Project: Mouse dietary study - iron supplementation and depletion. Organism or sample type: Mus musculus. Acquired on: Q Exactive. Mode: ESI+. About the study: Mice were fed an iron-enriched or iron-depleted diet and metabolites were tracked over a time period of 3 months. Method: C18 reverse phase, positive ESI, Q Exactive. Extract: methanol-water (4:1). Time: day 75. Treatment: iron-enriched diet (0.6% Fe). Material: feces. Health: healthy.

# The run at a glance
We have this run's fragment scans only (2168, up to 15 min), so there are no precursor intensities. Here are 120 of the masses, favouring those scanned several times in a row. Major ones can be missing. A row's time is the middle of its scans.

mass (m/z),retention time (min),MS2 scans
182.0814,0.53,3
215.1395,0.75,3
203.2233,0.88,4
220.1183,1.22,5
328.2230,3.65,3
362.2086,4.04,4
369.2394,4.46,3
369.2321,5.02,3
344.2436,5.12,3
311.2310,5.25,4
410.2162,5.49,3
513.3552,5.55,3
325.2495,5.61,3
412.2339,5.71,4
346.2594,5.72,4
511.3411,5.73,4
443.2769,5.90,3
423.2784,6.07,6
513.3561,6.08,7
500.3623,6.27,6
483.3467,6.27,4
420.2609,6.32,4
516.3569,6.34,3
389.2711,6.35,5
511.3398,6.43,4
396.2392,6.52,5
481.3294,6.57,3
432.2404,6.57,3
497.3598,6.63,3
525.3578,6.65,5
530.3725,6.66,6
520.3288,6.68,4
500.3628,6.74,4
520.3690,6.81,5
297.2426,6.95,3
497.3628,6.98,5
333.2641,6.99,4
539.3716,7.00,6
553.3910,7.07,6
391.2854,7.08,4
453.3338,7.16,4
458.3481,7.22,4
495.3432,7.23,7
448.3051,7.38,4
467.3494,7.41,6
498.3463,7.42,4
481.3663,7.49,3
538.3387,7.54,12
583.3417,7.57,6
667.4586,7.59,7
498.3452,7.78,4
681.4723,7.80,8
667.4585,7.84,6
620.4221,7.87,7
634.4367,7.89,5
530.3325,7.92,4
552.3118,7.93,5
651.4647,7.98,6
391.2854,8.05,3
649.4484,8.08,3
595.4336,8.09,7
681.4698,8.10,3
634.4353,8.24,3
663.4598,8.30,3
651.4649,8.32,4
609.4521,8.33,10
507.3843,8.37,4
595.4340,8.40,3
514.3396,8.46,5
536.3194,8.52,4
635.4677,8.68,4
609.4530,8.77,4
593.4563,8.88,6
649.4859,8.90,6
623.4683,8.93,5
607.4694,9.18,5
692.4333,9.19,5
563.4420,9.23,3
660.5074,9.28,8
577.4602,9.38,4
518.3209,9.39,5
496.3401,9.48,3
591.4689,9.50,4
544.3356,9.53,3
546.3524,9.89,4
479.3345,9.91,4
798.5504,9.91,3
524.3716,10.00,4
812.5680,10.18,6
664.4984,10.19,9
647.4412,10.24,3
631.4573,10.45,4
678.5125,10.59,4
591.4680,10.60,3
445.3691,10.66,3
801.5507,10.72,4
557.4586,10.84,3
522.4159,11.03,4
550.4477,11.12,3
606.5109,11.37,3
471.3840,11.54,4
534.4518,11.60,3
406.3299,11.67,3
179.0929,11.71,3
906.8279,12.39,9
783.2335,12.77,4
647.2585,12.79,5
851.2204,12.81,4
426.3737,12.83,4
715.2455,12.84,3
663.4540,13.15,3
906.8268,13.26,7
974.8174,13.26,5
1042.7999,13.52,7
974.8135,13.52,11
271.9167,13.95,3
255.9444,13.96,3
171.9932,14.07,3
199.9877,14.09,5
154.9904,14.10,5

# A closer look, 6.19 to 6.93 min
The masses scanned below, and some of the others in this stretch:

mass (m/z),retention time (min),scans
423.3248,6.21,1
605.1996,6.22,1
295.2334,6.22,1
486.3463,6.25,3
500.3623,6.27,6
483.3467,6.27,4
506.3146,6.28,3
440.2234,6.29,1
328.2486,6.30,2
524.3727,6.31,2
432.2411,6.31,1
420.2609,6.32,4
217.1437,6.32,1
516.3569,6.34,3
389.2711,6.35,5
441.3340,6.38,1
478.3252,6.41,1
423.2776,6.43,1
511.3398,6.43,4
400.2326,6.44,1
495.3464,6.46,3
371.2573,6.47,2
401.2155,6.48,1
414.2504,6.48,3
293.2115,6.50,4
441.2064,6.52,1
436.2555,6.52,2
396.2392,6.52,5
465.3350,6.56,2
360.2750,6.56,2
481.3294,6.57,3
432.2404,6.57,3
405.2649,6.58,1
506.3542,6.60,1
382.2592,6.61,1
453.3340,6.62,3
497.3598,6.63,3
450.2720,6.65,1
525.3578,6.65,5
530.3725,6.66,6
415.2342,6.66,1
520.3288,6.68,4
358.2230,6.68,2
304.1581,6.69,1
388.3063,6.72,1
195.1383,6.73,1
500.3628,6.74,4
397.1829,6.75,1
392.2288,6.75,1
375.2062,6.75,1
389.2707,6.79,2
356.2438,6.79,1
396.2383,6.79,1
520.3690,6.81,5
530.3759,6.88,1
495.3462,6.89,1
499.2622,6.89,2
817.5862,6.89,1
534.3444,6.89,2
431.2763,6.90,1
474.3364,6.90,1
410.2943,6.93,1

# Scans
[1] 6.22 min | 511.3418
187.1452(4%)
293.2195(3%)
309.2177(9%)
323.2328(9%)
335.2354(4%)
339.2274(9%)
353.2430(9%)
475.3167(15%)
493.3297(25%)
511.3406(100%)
No formula scored well. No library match.

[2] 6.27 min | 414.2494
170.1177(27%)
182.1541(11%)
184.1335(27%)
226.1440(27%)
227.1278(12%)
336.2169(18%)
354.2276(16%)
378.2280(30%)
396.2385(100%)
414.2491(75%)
Formula C21H35NO7 ([M+H]+), rings plus double bonds: 5. No structure assigned.

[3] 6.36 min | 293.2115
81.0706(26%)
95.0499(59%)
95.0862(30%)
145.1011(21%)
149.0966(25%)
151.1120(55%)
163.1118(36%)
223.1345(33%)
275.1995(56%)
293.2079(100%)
Small ions: 149.0966 C10H13O+, 145.1011 C11H13+, 95.0862 C7H11+, 95.0499 C6H7O+, 81.0706 C6H9+. No formula scored well. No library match.

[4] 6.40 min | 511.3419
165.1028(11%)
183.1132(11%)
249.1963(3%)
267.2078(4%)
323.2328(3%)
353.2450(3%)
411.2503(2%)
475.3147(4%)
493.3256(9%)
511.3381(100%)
Small ions: 165.1028 C9H13N2O+. No formula scored well. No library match.

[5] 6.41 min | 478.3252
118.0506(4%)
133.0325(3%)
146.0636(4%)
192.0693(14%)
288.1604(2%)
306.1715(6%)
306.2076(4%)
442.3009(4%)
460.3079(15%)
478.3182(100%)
Small ions: 118.0506 C4H8NO3+. No formula scored well. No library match.

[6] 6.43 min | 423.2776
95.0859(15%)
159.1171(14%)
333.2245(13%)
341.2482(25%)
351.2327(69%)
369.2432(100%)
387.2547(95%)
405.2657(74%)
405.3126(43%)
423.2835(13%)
Small ions: 159.1171 C12H15+, 95.0859 C7H11+. Ranked ion formulas (unconfirmed): C25H35N4O2+, score 0.10. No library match.

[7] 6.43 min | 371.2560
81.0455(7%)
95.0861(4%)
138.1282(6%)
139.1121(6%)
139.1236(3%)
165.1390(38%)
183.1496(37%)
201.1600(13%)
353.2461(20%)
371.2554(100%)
Neutral losses: H2O to 353.2461. Small ions: 165.1390 C10H17N2+, 139.1236 C8H15N2+, 138.1282 C9H16N+, 95.0861 C7H11+, 81.0455 C4H5N2+. Ranked ion formulas (unconfirmed): C19H35N2O5+, score 0.67; C20H31N6O+, score 0.17. Top candidate: [M+H]+ of C19H34N2O5. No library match.

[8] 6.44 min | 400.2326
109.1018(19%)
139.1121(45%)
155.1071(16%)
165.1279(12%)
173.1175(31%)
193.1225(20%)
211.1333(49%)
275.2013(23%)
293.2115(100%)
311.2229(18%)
Small ions: 109.1018 C8H13+. Ranked ion formulas (unconfirmed): C20H34NO7+, score 0.77. Top candidate: [M+NH4]+ of C20H30O7. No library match.

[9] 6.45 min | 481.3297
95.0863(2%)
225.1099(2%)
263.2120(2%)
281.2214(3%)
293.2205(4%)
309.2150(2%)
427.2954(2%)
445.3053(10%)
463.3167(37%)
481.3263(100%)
Small ions: 95.0863 C7H11+. Ranked ion formulas (unconfirmed): C26H45N2O6+, score 0.16. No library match.

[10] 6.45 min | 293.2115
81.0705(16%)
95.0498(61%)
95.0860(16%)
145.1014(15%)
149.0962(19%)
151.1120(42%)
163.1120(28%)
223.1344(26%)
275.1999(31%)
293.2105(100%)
Small ions: 145.1014 C11H13+, 95.0860 C7H11+, 95.0498 C6H7O+, 81.0705 C6H9+. No formula scored well. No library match.

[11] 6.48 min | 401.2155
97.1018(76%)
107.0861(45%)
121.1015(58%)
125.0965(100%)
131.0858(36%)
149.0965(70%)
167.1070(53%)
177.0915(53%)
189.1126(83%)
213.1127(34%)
Likely formula C20H32O8 ([M+H]+, ion C20H33O8+). (p = 0.91)

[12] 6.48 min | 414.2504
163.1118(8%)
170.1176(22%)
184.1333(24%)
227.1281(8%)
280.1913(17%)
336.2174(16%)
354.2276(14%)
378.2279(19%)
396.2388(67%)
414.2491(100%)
Ranked ion formulas (unconfirmed): C21H36NO7+, score 0.87. Top candidate: [M+H]+ of C21H35NO7. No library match.

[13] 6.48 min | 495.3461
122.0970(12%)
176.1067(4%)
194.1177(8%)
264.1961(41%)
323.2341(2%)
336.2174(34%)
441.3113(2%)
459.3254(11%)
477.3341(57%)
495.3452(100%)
Neutral losses: 2 H2O to 459.3254. Small ions: 122.0970 C8H12N+. No formula scored well. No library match.

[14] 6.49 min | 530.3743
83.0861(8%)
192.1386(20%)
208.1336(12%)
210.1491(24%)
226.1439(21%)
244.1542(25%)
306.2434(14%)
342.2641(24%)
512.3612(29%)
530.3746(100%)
Small ions: 83.0861 C6H11+. No formula scored well. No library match.

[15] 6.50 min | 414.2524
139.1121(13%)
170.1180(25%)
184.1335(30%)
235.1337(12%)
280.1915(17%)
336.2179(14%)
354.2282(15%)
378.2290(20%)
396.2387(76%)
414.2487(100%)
No formula scored well. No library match.

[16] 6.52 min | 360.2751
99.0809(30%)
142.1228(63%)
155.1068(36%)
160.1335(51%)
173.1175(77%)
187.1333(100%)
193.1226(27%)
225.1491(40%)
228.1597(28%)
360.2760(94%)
Likely formula C19H37NO5 ([M+H]+, ion C19H38NO5+). (p = 0.87) Likely class: Fatty Acyls.

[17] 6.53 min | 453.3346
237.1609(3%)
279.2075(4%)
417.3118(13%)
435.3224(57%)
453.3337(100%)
Ion formula probably C25H45N2O5+. (p = 0.74)

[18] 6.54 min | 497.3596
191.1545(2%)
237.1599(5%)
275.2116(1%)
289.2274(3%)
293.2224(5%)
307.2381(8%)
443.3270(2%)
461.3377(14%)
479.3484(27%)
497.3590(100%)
Likely formula C27H48N2O6 ([M+H]+, ion C27H49N2O6+). (p = 0.70)

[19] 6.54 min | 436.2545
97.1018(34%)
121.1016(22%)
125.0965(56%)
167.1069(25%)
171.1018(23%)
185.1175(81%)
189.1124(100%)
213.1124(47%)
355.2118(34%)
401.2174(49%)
Likely formula C20H34O9 ([M+NH4]+, ion C20H38NO9+). (p = 0.96)

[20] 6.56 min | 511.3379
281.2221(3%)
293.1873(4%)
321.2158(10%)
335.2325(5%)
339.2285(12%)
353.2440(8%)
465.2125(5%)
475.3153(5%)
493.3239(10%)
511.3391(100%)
Ion formula probably C27H47N2O7+. This scan alone may not settle the call. (p = 0.83)

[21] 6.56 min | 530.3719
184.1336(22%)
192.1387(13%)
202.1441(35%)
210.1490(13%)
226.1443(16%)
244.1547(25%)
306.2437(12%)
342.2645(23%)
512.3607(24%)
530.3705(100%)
Ion formula probably C28H52NO8+. This scan alone may not settle the call. (p = 0.59)

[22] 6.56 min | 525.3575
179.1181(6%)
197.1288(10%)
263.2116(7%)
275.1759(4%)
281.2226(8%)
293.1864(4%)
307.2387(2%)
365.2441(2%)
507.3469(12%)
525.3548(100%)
Neutral losses: H2O to 507.3469. No formula scored well. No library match.

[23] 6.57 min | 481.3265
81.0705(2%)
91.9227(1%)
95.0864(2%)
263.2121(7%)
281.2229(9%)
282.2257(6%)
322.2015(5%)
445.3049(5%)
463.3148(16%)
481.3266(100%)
Small ions: 95.0864 C7H11+, 81.0705 C6H9+. No formula scored well. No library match.

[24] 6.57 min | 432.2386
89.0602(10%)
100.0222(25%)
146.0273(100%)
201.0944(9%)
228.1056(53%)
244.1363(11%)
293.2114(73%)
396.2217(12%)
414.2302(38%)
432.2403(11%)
Neutral losses: H2O to 414.2302. Small ions: 89.0602 C4H9O2+. Ranked ion formulas (unconfirmed): C19H39NNaO6S+, score 0.08. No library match.

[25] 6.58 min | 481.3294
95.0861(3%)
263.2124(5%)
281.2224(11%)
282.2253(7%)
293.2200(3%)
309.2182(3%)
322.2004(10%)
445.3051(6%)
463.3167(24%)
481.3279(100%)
Small ions: 95.0861 C7H11+. No formula scored well. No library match.

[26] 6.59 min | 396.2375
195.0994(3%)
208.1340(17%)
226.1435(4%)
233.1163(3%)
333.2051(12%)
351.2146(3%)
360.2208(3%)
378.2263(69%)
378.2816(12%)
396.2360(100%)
This mass peaks at the same time as that of scan 2, and the two masses fit one molecule, C21H35NO7, as [M+H]+ there and [M+H-H2O]+ here. Without that clue: Ranked ion formulas (unconfirmed): C19H35NNaO6+, score 0.13. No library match.

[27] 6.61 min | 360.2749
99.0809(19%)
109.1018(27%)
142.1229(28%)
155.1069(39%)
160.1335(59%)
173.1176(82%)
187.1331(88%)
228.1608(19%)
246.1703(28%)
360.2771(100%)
Likely formula C19H37NO5 ([M+H]+, ion C19H38NO5+). (p = 0.87) Likely class: Fatty Acyls.

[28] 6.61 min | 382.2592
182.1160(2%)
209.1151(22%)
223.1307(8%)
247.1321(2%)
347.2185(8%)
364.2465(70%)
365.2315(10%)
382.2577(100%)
Ion formula probably C19H37NNaO5+. (p = 0.64)

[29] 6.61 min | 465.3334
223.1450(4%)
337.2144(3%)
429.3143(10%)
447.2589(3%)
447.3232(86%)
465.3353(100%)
Neutral losses: H2O to 447.3232, 2 H2O to 429.3143. Ranked ion formulas (unconfirmed): C26H45N2O5+, score 0.80. Top candidate: [M+H]+ of C26H44N2O5. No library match.

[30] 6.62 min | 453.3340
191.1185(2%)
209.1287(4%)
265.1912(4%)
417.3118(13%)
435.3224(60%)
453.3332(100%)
Ion formula probably C25H45N2O5+. (p = 0.74)

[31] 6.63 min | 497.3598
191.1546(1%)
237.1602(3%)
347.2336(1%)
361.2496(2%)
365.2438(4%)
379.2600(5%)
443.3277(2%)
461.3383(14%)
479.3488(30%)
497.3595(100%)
Ion formula probably C27H49N2O6+. This scan alone may not settle the call. (p = 0.75)

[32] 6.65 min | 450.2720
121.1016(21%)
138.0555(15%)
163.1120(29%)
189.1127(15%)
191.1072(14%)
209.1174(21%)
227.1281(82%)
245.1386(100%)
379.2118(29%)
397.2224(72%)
Likely formula C21H36O9 ([M+NH4]+, ion C21H40NO9+). (p = 0.87)

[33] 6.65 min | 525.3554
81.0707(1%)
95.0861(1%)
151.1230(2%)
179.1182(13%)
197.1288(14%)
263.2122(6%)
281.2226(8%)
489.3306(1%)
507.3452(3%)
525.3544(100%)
Neutral losses: H2O to 507.3452. Small ions: 151.1230 C9H15N2+. Ranked ion formulas (unconfirmed): C28H49N2O7+, score 0.49; C29H45N6O3+, score 0.09. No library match.

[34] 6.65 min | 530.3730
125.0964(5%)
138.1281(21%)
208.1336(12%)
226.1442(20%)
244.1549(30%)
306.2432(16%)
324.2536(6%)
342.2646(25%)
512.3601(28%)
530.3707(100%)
Small ions: 138.1281 C9H16N+. No formula scored well. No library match.

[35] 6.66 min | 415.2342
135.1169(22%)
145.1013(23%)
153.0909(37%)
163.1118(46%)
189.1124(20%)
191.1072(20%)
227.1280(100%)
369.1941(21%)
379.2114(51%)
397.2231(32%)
Elutes with scan 32, and together they fit one molecule, C21H36O9, as [M+NH4]+ there and [M+H-H2O]+ here. That would make the ion C21H35O8+.

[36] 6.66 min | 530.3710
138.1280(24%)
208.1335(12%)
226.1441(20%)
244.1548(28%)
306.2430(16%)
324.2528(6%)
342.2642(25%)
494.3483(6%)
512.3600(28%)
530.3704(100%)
Ion formula probably C28H52NO8+. (p = 0.87)

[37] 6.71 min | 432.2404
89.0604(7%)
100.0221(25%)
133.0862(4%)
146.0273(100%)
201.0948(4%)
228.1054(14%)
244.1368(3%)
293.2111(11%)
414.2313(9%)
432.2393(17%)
Likely formula C21H37NO6S ([M+H]+, ion C21H38NO6S+). This scan alone may not settle the call. (p = 0.79).
Ranked candidates for C21H37NO6S [M+H]+: CCCCCC(O)C(C=CC(=O)CCCCCCCC(=O)O)SCC(N)C(=O)O (in silico) 0.09; CCCCCC1OC1C(CC(=O)CCCCCCCC(=O)O)SCC(N)C(=O)O (in silico) 0.05; other 0.86

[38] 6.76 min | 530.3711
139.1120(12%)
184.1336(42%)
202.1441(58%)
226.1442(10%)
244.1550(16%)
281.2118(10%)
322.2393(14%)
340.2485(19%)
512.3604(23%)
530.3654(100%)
Neutral losses: H2O to 512.3604. Ranked ion formulas (unconfirmed): C28H52NO8+, score 0.65. Top candidate: [M+H]+ of C28H51NO8. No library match.

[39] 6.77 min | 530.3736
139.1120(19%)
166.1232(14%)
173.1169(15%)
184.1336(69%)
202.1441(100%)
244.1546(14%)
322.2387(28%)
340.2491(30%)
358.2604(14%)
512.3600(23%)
Small ions: 166.1232 C10H16NO+. No formula scored well. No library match.

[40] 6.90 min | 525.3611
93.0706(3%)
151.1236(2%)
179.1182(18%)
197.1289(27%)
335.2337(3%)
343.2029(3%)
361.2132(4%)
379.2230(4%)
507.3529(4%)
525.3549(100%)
Neutral losses: H2O to 507.3529. Small ions: 151.1236 C9H15N2+, 93.0706 C7H9+. No formula scored well. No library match.

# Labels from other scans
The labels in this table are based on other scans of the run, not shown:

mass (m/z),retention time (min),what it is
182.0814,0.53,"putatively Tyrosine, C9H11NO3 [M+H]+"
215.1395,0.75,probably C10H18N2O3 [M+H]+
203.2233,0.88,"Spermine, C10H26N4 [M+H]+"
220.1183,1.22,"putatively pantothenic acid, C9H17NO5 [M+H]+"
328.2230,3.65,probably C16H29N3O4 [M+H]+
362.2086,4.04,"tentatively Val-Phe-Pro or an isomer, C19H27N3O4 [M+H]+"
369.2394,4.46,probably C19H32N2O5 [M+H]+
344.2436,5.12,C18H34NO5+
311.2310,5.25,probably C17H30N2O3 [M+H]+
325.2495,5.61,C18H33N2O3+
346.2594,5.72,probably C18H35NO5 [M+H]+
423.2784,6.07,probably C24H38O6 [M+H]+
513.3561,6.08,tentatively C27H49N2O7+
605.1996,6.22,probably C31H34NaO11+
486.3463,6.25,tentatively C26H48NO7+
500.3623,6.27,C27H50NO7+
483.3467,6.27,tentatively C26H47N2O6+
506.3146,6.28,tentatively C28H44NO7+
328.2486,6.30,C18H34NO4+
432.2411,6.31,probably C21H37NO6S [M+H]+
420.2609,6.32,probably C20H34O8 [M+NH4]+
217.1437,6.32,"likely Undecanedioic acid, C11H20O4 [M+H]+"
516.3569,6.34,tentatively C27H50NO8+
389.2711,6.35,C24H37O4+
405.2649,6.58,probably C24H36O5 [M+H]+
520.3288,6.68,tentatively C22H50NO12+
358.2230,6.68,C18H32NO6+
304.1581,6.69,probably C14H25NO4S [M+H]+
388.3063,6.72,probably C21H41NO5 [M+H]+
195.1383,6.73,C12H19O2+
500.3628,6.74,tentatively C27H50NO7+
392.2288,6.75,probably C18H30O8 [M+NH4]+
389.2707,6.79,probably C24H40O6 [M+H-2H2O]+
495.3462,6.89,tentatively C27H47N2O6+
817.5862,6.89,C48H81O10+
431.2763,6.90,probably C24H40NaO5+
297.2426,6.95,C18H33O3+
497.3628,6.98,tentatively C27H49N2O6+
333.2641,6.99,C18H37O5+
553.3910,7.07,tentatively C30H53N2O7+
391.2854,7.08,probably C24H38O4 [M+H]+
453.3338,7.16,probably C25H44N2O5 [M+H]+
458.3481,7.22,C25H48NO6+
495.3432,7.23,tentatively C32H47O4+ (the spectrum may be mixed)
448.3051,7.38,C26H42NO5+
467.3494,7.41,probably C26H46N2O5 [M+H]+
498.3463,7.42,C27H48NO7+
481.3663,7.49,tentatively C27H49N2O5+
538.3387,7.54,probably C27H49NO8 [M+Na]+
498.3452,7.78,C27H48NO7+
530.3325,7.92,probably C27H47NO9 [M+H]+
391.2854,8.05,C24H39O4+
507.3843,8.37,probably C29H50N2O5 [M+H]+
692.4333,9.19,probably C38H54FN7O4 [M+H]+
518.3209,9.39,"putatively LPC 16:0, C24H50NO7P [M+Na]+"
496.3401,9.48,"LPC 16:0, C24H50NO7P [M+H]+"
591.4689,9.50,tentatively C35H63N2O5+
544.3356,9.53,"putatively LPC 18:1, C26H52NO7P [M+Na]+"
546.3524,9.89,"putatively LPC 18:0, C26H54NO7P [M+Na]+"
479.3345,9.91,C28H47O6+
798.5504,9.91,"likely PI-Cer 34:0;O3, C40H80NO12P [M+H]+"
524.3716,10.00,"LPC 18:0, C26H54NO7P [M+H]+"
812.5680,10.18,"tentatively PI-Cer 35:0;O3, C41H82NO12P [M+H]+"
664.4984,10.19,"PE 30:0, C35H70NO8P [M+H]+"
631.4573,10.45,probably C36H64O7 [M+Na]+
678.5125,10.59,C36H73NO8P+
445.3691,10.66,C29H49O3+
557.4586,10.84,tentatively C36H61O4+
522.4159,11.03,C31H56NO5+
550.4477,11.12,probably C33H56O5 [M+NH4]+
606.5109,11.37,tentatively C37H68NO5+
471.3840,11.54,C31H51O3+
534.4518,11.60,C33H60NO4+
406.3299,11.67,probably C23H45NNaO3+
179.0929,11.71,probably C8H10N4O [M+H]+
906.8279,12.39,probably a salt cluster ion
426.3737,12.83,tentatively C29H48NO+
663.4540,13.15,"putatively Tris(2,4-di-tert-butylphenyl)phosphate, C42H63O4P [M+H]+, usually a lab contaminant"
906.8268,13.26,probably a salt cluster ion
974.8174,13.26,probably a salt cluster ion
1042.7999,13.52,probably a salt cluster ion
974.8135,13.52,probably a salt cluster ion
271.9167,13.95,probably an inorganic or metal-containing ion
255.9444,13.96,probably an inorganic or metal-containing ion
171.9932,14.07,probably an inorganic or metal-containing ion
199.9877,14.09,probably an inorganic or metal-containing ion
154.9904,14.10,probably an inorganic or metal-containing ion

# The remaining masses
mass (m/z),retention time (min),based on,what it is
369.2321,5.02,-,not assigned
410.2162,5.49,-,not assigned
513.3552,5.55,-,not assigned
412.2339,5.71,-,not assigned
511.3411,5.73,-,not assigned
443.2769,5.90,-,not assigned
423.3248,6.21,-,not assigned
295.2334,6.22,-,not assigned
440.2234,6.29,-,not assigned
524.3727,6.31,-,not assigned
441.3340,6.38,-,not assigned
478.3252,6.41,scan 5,not assigned
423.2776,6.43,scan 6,not assigned
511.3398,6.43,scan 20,tentatively C27H47N2O7+
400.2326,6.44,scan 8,not assigned
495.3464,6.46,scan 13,not assigned
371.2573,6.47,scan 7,not assigned
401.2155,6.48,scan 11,probably C20H32O8 [M+H]+
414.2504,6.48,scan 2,probably C21H35NO7 [M+H]+
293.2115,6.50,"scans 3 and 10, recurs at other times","not assigned (perhaps background, or a peak's tail)"
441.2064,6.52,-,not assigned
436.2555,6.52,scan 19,probably C20H34O9 [M+NH4]+
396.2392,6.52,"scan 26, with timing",probably [M+H-H2O]+ of the molecule that gives 414.2504 (C21H35NO7)
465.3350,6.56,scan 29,not assigned
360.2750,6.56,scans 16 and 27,probably C19H37NO5 [M+H]+
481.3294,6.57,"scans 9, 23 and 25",not assigned
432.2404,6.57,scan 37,probably C21H37NO6S [M+H]+
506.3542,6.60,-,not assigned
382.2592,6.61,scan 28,tentatively C19H37NNaO5+
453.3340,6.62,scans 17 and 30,tentatively C25H45N2O5+
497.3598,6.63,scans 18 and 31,probably C27H48N2O6 [M+H]+
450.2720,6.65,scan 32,probably C21H36O9 [M+NH4]+
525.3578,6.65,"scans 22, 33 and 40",not assigned
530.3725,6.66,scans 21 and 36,tentatively C28H52NO8+
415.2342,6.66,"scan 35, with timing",probably [M+H-H2O]+ of the molecule that gives 450.2720 (C21H36O9)
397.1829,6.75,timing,probably [M+Na]+ of the molecule that gives 392.2288 (C18H30O8)
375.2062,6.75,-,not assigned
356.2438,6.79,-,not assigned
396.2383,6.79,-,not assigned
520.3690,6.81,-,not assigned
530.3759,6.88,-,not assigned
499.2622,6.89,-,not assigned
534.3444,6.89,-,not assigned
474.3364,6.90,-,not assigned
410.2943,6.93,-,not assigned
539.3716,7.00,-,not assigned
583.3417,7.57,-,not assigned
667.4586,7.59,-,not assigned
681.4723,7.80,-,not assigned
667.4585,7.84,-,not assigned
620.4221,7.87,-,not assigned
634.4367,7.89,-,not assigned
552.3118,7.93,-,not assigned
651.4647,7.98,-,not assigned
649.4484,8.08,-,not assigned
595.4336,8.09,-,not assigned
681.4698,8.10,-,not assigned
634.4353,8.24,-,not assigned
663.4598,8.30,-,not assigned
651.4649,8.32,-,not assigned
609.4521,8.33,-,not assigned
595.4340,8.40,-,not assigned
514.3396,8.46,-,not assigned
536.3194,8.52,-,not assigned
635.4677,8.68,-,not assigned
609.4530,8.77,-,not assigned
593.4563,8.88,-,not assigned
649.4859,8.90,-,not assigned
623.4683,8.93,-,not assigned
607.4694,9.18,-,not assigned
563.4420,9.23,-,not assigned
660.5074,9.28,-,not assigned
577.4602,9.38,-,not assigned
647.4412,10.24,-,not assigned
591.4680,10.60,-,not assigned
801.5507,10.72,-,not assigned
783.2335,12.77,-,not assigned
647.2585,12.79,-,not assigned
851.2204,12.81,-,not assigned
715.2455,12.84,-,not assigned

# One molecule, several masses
- At 6.48 min, 2 masses probably come from one molecule, C21H35NO7: 414.2504 [M+H]+ and 396.2392 [M+H-H2O]+.
- At 6.65 min, 2 masses probably come from one molecule, C21H36O9: 450.2720 [M+NH4]+ and 415.2342 [M+H-H2O]+.
- At 6.75 min, 2 masses probably come from one molecule, C18H30O8: 392.2288 [M+NH4]+ and 397.1829 [M+Na]+.